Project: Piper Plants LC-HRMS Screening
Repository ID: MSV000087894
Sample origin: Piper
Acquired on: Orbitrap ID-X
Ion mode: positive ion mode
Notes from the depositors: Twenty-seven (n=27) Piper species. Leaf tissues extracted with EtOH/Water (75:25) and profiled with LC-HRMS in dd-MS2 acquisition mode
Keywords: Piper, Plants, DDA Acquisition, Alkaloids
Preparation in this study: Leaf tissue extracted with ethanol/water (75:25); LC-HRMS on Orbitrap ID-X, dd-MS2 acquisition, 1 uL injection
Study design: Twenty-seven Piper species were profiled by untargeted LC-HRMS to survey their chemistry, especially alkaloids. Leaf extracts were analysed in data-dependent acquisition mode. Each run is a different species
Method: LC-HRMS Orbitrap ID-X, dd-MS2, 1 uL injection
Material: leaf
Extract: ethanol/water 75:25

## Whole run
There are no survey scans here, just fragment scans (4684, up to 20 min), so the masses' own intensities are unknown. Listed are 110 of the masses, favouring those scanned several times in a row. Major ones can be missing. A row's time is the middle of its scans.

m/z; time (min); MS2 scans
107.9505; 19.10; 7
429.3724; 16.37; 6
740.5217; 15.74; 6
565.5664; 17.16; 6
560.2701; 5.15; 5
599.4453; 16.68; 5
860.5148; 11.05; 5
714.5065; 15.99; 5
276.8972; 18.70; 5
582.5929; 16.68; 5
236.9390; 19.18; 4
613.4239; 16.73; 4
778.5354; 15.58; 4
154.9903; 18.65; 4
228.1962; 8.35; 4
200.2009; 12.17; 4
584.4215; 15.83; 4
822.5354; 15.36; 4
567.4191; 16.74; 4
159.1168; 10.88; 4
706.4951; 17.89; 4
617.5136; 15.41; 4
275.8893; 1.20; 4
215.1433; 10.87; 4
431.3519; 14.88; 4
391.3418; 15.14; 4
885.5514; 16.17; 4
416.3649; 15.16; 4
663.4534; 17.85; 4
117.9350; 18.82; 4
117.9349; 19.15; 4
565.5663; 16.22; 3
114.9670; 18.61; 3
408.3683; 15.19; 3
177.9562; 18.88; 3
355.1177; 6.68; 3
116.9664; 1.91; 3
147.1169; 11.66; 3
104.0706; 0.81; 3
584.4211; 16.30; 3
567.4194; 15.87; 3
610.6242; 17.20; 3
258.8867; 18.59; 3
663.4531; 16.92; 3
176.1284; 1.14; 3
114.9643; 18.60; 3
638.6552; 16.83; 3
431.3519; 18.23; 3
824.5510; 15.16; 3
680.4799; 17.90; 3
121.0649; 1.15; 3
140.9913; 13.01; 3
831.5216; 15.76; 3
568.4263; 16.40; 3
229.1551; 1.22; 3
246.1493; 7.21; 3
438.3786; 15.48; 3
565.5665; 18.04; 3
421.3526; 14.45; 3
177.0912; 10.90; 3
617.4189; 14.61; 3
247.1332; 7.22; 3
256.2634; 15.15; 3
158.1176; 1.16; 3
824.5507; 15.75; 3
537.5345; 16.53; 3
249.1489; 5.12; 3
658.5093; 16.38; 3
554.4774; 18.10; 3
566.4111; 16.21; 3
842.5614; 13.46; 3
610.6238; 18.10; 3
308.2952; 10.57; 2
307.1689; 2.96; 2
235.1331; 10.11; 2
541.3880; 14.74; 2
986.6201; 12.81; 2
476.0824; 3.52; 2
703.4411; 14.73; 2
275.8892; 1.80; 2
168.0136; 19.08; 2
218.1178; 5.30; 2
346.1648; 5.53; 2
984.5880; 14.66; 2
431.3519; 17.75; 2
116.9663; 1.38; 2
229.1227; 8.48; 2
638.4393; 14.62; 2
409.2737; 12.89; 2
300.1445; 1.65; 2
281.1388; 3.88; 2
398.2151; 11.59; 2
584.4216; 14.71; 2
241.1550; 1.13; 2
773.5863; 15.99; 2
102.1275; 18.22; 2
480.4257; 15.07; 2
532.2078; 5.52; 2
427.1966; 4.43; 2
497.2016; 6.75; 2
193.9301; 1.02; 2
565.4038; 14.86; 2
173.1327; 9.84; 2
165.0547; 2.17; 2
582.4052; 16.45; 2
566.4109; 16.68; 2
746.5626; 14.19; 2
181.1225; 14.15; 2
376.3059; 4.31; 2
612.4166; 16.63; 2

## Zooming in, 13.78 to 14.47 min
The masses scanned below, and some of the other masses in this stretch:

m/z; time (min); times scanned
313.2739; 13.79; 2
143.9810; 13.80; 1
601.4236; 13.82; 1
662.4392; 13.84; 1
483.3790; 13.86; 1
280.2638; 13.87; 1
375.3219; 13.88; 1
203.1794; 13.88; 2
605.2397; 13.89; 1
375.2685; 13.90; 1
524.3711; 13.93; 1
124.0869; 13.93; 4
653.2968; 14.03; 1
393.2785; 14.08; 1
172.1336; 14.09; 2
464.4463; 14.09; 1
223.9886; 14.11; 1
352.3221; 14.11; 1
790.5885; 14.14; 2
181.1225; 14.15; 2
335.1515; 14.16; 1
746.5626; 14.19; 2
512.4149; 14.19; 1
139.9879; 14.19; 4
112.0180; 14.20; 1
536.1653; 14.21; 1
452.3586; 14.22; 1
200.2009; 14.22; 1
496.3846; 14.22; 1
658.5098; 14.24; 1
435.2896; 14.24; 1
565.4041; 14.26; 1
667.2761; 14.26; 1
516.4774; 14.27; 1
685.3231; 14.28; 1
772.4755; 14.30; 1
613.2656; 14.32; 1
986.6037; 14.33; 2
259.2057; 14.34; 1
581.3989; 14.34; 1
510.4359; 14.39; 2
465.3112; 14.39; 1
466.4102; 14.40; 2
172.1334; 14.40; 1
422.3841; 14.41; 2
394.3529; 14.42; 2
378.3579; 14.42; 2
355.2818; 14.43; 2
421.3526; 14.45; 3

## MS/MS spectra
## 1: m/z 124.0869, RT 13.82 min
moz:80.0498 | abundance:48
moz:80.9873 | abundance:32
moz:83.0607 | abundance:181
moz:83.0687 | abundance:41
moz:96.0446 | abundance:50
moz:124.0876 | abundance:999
Ion formula C6H10N3+; adduct and structure open. (p = 0.99).
Peak assignments: 124.0876: C6H10N3+ (precursor); 83.0607: C4H7N2+; 80.0498: C5H6N+

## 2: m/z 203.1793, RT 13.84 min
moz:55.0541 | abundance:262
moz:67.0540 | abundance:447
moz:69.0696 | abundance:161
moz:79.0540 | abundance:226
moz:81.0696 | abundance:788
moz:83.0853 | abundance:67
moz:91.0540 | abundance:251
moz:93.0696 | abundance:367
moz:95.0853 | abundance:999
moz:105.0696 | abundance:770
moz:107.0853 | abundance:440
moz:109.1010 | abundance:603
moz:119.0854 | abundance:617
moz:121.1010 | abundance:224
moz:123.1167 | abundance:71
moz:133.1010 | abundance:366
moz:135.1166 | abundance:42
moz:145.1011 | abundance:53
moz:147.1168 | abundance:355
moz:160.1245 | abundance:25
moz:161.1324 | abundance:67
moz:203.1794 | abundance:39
Ion formula C15H23+; adduct and structure open. (p = 1.00).
Peak assignments: 203.1794: C15H23+ (precursor); 161.1324: C12H17+; 147.1168: C11H15+; 145.1011: C11H13+; 135.1166: C10H15+; 133.1010: C10H13+; 123.1167: C9H15+; 121.1010: C9H13+; 119.0854: C9H11+; 109.1010: C8H13+; 107.0853: C8H11+; 105.0696: C8H9+; 95.0853: C7H11+; 93.0696: C7H9+; 91.0540: C7H7+; 83.0853: C6H11+; 81.0696: C6H9+; 79.0540: C6H7+; 69.0696: C5H9+; 67.0540: C5H7+; 55.0541: C4H7+

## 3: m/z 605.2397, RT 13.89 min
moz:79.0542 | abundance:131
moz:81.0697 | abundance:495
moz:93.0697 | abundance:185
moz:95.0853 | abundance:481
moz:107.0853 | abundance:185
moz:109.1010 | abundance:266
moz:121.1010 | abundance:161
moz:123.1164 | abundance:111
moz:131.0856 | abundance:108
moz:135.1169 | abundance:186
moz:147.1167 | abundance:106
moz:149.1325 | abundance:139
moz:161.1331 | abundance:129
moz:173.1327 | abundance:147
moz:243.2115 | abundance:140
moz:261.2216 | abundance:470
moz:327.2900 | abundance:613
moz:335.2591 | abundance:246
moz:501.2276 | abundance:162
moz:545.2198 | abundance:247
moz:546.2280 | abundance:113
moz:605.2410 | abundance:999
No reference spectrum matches. Formula: undetermined. Fragments with one fitting formula: 173.1327 C13H17+, 149.1325 C11H17+, 147.1167 C11H15+, 135.1169 C10H15+, 131.0856 C10H11+, 123.1164 C9H15+, 121.1010 C9H13+, 109.1010 C8H13+, 107.0853 C8H11+, 95.0853 C7H11+, 93.0697 C7H9+, 81.0697 C6H9+, 79.0542 C6H7+.

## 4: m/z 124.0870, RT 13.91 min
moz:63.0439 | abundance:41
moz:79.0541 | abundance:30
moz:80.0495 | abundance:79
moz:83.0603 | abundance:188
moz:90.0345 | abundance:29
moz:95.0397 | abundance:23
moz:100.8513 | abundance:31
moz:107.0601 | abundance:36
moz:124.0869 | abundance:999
Ion formula C6H10N3+; adduct and structure open. (p = 1.00).
Peak assignments: 124.0869: C6H10N3+ (precursor); 107.0601: C6H7N2+; 83.0603: C4H7N2+; 80.0495: C5H6N+

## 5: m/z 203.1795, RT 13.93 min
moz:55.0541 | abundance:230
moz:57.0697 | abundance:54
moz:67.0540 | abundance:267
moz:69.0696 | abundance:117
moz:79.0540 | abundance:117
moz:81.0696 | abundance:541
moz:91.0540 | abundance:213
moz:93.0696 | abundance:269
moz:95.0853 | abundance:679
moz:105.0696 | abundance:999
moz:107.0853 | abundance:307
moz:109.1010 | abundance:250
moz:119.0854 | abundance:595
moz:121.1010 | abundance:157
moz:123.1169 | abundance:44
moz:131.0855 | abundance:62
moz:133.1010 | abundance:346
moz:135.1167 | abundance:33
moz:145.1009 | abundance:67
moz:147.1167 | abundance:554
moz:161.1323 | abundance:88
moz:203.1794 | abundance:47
Ion formula C15H23+; adduct and structure open. (p = 1.00).
Peak assignments: 203.1794: C15H23+ (precursor); 161.1323: C12H17+; 147.1167: C11H15+; 145.1009: C11H13+; 133.1010: C10H13+; 131.0855: C10H11+; 123.1169: C9H15+; 121.1010: C9H13+; 119.0854: C9H11+; 109.1010: C8H13+; 107.0853: C8H11+; 105.0696: C8H9+; 95.0853: C7H11+; 93.0696: C7H9+; 91.0540: C7H7+; 81.0696: C6H9+; 79.0540: C6H7+; 69.0696: C5H9+; 67.0540: C5H7+; 57.0697: C4H9+; 55.0541: C4H7+

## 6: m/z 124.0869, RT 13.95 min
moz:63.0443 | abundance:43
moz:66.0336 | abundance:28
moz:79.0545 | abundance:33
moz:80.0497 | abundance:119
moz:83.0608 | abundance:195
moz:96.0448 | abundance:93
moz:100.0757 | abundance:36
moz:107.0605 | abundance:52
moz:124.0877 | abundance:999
Ion formula C6H10N3+; adduct and structure open. (p = 1.00). Likely class: Diazines.
Peak assignments: 124.0877: C6H10N3+ (precursor); 107.0605: C6H7N2+; 83.0608: C4H7N2+; 80.0497: C5H6N+; 66.0336: C4H4N+

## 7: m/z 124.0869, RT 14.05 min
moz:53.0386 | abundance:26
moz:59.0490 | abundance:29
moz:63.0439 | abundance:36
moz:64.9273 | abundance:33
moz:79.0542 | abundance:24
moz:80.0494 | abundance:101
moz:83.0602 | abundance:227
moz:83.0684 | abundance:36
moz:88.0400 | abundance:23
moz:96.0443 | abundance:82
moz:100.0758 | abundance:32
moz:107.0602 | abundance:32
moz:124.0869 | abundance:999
Ion formula C6H10N3+; adduct and structure open. (p = 0.98).
Peak assignments: 124.0869: C6H10N3+ (precursor); 107.0602: C6H7N2+; 83.0602: C4H7N2+; 80.0494: C5H6N+; 53.0386: C4H5+

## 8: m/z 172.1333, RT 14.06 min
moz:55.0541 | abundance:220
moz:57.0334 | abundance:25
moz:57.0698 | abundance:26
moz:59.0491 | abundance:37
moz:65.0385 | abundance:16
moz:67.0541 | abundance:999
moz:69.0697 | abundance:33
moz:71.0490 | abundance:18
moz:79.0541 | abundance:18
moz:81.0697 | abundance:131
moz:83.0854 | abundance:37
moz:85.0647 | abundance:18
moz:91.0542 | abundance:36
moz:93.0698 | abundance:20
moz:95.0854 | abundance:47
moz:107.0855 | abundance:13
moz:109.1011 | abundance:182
Ion formula C9H18NO2+; adduct and structure open. (p = 0.99).
Peak assignments: 109.1011: C8H13+; 95.0854: C7H11+; 81.0697: C6H9+; 67.0541: C5H7+; 55.0541: C4H7+

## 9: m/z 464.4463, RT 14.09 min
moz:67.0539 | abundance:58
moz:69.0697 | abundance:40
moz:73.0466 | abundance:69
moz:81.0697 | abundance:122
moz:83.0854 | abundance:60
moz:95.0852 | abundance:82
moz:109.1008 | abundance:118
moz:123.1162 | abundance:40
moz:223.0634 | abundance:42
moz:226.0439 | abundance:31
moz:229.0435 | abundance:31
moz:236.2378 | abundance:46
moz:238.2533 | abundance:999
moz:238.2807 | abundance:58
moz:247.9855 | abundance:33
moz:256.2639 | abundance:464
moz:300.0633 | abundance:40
Ion formula C30H58NO2+; adduct and structure open. (p = 0.99).
Peak assignments: 256.2639: C16H34NO+; 238.2533: C16H32N+; 236.2378: C16H30N+; 123.1162: C9H15+; 109.1008: C8H13+; 95.0852: C7H11+; 83.0854: C6H11+; 81.0697: C6H9+; 69.0697: C5H9+; 67.0539: C5H7+

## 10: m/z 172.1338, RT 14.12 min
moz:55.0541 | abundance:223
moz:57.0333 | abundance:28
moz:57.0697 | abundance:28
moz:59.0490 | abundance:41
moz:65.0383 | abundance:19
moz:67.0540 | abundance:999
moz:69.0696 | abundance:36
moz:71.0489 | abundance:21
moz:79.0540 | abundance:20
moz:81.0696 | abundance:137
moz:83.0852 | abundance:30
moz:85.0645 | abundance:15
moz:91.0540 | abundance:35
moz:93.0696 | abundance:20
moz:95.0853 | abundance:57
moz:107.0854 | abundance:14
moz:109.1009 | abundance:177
Ion formula C9H18NO2+; adduct and structure open. (p = 0.99).
Peak assignments: 109.1009: C8H13+; 95.0853: C7H11+; 81.0696: C6H9+; 67.0540: C5H7+; 59.0490: C3H7O+; 55.0541: C4H7+

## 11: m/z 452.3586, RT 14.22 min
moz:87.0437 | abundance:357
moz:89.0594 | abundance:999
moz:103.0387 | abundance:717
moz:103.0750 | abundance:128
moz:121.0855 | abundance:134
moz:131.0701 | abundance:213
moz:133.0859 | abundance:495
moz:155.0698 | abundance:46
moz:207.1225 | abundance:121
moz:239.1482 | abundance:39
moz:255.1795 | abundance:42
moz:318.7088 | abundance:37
C23H50NO7+; most likely C23H46O7 as [M+NH4]+. No structure assigned. (p = 0.93).
Peak assignments: 207.1225: C9H19O5+; 155.0698: C8H11O3+; 133.0859: C6H13O3+; 131.0701: C6H11O3+; 121.0855: C5H13O3+; 103.0750: C5H11O2+; 103.0387: C4H7O3+; 89.0594: C4H9O2+; 87.0437: C4H7O2+
Possible structures for C23H46O7 [M+NH4]+ (probability): C=CCCCCCCCCCOCCOCCOCCOCCOCCOCCO, p=11%; CCCCCCCCCCCCC(=O)OCCOCCOCCOCCOCCO (in silico), p=5%; other, p=84%

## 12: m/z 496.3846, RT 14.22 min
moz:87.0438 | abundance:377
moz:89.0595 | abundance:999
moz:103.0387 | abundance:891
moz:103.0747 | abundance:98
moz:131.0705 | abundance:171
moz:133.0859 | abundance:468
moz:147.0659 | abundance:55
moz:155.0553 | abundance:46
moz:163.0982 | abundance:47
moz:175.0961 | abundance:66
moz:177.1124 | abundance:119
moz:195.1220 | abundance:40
C25H54NO8+; most likely C25H50O8 as [M+NH4]+. No structure assigned. (p = 0.97). Likely class: Carboxylic acids and derivatives.
Peak assignments: 195.1220: C8H19O5+; 177.1124: C8H17O4+; 175.0961: C8H15O4+; 155.0553: C4H11O6+; 133.0859: C6H13O3+; 131.0705: C6H11O3+; 103.0747: C5H11O2+; 103.0387: C4H7O3+; 89.0595: C4H9O2+; 87.0438: C4H7O2+
Possible structures for C25H50O8 [M+NH4]+ (probability): CCCCCCCCCCCCCOCCOCCOCCOCCOCCOCC(=O)O, p=7%; CCCCCCCCCCCCCOC(=O)COCCOCCOCCOCCOCCO (in silico), p=3%; other, p=90%

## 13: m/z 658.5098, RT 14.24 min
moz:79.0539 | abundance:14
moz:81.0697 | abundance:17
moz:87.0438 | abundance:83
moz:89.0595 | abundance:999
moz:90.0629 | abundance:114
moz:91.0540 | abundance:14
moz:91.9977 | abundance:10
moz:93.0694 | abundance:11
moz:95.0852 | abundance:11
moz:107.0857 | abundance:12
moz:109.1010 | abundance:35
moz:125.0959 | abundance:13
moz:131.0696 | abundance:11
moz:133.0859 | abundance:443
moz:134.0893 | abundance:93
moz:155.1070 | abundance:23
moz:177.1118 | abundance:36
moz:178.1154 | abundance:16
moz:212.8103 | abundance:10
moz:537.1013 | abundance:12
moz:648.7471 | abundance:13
C33H72NO11+; most likely C33H68O11 as [M+NH4]+. No structure assigned. (p = 0.73). Likely class: Organooxygen compounds.
Peak assignments: 133.0859: C6H13O3+; 89.0595: C4H9O2+; 87.0438: C4H7O2+
Possible structures for C33H68O11 [M+NH4]+ (probability): CCCCCCCCCCCC(C)OCCOCCOCCOCCOCCOCCOCCOCCOCCOCCO, p=21%; C13-Alcohol-10-ethoxylate, CCCCCCCCCCCCCOCCOCCOCCOCCOCCOCCOCCOCCOCCOCCO, p=17%; other, p=62%

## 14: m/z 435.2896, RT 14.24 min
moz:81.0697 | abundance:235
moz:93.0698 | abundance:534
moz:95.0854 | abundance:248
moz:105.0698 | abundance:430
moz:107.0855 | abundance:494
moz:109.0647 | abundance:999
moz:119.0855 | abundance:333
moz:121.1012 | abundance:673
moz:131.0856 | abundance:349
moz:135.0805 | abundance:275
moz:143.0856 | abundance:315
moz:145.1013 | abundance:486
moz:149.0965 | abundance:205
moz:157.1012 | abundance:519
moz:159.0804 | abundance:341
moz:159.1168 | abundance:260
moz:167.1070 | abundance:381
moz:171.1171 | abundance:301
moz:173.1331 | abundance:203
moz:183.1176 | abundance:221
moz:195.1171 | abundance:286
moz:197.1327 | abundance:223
Ion formula C29H39O3+; adduct and structure open. (p = 0.93).
Peak assignments: 197.1327: C15H17+; 195.1171: C15H15+; 173.1331: C13H17+; 171.1171: C13H15+; 167.1070: C10H15O2+; 159.1168: C12H15+; 159.0804: C11H11O+; 157.1012: C12H13+; 149.0965: C10H13O+; 145.1013: C11H13+; 143.0856: C11H11+; 135.0805: C9H11O+; 131.0856: C10H11+; 121.1012: C9H13+; 119.0855: C9H11+; 109.0647: C7H9O+; 107.0855: C8H11+; 105.0698: C8H9+; 95.0854: C7H11+; 93.0698: C7H9+; 81.0697: C6H9+

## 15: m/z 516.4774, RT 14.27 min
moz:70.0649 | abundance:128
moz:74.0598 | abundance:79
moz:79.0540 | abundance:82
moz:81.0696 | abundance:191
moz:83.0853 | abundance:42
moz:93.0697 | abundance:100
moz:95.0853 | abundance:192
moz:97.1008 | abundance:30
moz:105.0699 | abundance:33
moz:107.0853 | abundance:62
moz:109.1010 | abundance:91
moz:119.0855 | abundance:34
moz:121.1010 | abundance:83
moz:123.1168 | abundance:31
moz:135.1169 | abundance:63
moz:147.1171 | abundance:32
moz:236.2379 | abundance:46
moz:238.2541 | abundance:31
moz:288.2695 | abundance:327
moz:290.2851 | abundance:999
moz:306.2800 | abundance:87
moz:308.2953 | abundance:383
Tentative composition C34H62NO2+.

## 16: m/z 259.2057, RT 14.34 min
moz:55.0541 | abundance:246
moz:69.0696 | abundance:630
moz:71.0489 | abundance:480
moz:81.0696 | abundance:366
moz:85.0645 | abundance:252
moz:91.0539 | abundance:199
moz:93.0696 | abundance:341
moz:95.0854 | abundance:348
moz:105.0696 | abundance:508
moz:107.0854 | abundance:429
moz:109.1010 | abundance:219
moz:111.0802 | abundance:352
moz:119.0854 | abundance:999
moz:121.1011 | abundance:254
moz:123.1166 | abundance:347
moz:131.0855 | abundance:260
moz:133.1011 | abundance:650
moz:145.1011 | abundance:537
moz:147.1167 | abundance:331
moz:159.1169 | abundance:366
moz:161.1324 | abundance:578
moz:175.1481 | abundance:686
Ion formula C18H27O+; adduct and structure open. (p = 1.00). Likely class: Prenol lipids.
Peak assignments: 175.1481: C13H19+; 161.1324: C12H17+; 159.1169: C12H15+; 147.1167: C11H15+; 145.1011: C11H13+; 133.1011: C10H13+; 131.0855: C10H11+; 123.1166: C9H15+; 121.1011: C9H13+; 119.0854: C9H11+; 111.0802: C7H11O+; 109.1010: C8H13+; 107.0854: C8H11+; 105.0696: C8H9+; 95.0854: C7H11+; 93.0696: C7H9+; 91.0539: C7H7+; 85.0645: C5H9O+; 81.0696: C6H9+; 71.0489: C4H7O+; 69.0696: C5H9+; 55.0541: C4H7+

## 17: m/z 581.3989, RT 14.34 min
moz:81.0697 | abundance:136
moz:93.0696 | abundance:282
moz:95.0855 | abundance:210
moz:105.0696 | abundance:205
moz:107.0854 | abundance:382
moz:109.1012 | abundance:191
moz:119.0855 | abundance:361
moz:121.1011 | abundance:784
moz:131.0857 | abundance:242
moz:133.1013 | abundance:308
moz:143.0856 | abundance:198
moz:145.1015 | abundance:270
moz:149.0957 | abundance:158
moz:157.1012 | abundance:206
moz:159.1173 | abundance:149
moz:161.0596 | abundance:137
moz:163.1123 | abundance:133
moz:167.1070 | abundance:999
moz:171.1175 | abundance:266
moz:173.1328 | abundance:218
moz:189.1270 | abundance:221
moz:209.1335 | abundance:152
Tentative composition C40H53O3+. (p = 0.78).
Peak assignments: 189.1270: C13H17O+; 173.1328: C13H17+; 171.1175: C13H15+; 167.1070: C10H15O2+; 163.1123: C11H15O+; 161.0596: C10H9O2+; 159.1173: C12H15+; 157.1012: C12H13+; 149.0957: C10H13O+; 145.1015: C11H13+; 143.0856: C11H11+; 133.1013: C10H13+; 131.0857: C10H11+; 121.1011: C9H13+; 119.0855: C9H11+; 109.1012: C8H13+; 107.0854: C8H11+; 105.0696: C8H9+; 95.0855: C7H11+; 93.0696: C7H9+; 81.0697: C6H9+

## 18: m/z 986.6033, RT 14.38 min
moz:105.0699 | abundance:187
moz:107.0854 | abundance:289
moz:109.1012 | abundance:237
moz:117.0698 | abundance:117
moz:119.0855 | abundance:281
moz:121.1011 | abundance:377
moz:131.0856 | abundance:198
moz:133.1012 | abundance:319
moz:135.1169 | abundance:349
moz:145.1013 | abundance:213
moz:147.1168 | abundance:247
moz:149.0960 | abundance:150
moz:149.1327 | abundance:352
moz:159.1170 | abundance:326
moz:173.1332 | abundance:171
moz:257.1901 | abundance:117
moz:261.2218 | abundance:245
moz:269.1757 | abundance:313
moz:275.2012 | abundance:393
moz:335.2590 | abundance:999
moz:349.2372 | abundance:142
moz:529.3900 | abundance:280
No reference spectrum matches. Formula: undetermined. Fragments with one fitting formula: 159.1170 C12H15+, 149.1327 C11H17+, 149.0960 C10H13O+, 147.1168 C11H15+, 145.1013 C11H13+, 135.1169 C10H15+, 133.1012 C10H13+, 131.0856 C10H11+, 121.1011 C9H13+, 119.0855 C9H11+, 117.0698 C9H9+, 109.1012 C8H13+, 107.0854 C8H11+, 105.0699 C8H9+.

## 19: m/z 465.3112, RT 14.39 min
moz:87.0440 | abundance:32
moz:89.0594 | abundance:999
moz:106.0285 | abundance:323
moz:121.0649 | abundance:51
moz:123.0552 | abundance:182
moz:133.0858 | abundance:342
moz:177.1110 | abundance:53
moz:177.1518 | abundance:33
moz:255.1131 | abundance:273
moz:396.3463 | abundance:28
Tentative composition C29H41N2O3+. (p = 0.66).
Peak assignments: 255.1131: C15H15N2O2+; 123.0552: C6H7N2O+; 121.0649: C8H9O+; 106.0285: C6H4NO+

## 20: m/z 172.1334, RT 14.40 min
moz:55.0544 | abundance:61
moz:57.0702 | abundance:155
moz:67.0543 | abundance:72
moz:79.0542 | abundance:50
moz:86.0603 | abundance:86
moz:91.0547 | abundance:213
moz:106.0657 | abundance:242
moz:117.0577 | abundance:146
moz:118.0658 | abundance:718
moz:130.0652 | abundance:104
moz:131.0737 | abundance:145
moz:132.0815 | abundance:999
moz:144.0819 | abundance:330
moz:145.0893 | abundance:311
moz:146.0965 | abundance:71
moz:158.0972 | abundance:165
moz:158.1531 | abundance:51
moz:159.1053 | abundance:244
Tentative composition C9H18NO2+. Some main peaks are unassigned, so the spectrum may be mixed.

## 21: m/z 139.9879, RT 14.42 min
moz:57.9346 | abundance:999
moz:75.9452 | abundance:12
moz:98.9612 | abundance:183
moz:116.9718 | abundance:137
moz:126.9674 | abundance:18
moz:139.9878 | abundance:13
Likely inorganic or metal-containing ion. (p = 0.80)

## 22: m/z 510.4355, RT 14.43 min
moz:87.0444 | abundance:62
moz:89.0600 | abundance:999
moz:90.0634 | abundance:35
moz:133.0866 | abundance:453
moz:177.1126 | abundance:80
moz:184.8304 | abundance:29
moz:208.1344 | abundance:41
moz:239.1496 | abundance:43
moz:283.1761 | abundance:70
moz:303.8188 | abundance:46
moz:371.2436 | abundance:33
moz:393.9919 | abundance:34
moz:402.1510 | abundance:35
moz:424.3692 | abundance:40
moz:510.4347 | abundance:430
C27H60NO7+; most likely C27H56O7 as [M+NH4]+. No structure assigned. A better scan would help confirm this. (p = 0.86).
Peak assignments: 510.4347: C27H60NO7+ (precursor); 87.0444: C4H7O2+
Possible structures for C27H56O7 [M+NH4]+ (probability): CCCCCCCCCCCCCCCOCCOCCOCCOCCOCCOCCO, p=29%; CCCCCCCCCCCCCC(C)OCCOCCOCCOCCOCCOCCO (in silico), p=5%; other, p=66%

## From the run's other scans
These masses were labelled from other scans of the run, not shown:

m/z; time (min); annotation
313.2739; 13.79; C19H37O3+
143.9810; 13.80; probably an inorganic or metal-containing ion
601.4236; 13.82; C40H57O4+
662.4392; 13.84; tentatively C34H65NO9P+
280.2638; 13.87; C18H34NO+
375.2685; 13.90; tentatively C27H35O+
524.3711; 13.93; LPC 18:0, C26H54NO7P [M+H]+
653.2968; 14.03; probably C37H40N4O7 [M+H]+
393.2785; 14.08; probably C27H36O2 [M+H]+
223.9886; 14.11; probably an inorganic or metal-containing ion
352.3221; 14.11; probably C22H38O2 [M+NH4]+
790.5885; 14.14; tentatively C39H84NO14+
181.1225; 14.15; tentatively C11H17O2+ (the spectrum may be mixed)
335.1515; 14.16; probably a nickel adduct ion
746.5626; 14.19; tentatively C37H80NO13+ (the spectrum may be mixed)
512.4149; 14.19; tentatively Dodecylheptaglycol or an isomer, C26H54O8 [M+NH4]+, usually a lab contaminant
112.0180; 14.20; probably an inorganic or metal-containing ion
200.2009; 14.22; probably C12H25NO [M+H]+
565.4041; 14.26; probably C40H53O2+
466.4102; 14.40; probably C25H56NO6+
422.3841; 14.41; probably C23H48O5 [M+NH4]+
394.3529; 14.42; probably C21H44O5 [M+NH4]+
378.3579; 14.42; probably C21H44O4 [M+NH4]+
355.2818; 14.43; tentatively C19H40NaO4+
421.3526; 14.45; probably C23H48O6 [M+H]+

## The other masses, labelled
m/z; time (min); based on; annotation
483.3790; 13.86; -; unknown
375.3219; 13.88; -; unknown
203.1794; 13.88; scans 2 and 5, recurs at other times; C15H23+ (perhaps background, or a peak's tail)
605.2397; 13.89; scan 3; unknown
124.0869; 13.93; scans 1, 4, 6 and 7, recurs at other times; C6H10N3+ (perhaps background, or a peak's tail)
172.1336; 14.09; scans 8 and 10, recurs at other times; C9H18NO2+ (perhaps background, or a peak's tail)
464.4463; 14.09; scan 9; C30H58NO2+
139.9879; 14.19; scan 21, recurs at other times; probably an inorganic or metal-containing ion (perhaps background, or a peak's tail)
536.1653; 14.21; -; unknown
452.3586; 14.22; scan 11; probably C23H46O7 [M+NH4]+
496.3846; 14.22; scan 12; probably C25H50O8 [M+NH4]+
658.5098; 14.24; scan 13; probably C33H68O11 [M+NH4]+
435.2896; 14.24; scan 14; C29H39O3+
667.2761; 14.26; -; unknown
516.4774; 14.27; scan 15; tentatively C34H62NO2+
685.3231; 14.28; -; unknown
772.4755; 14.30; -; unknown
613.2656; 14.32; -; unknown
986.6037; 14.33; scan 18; unknown
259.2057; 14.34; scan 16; C18H27O+
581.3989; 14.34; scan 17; tentatively C40H53O3+
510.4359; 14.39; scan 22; probably C27H56O7 [M+NH4]+
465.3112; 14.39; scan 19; tentatively C29H41N2O3+
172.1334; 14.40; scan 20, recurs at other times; tentatively C9H18NO2+ (the spectrum may be mixed) (perhaps background, or a peak's tail)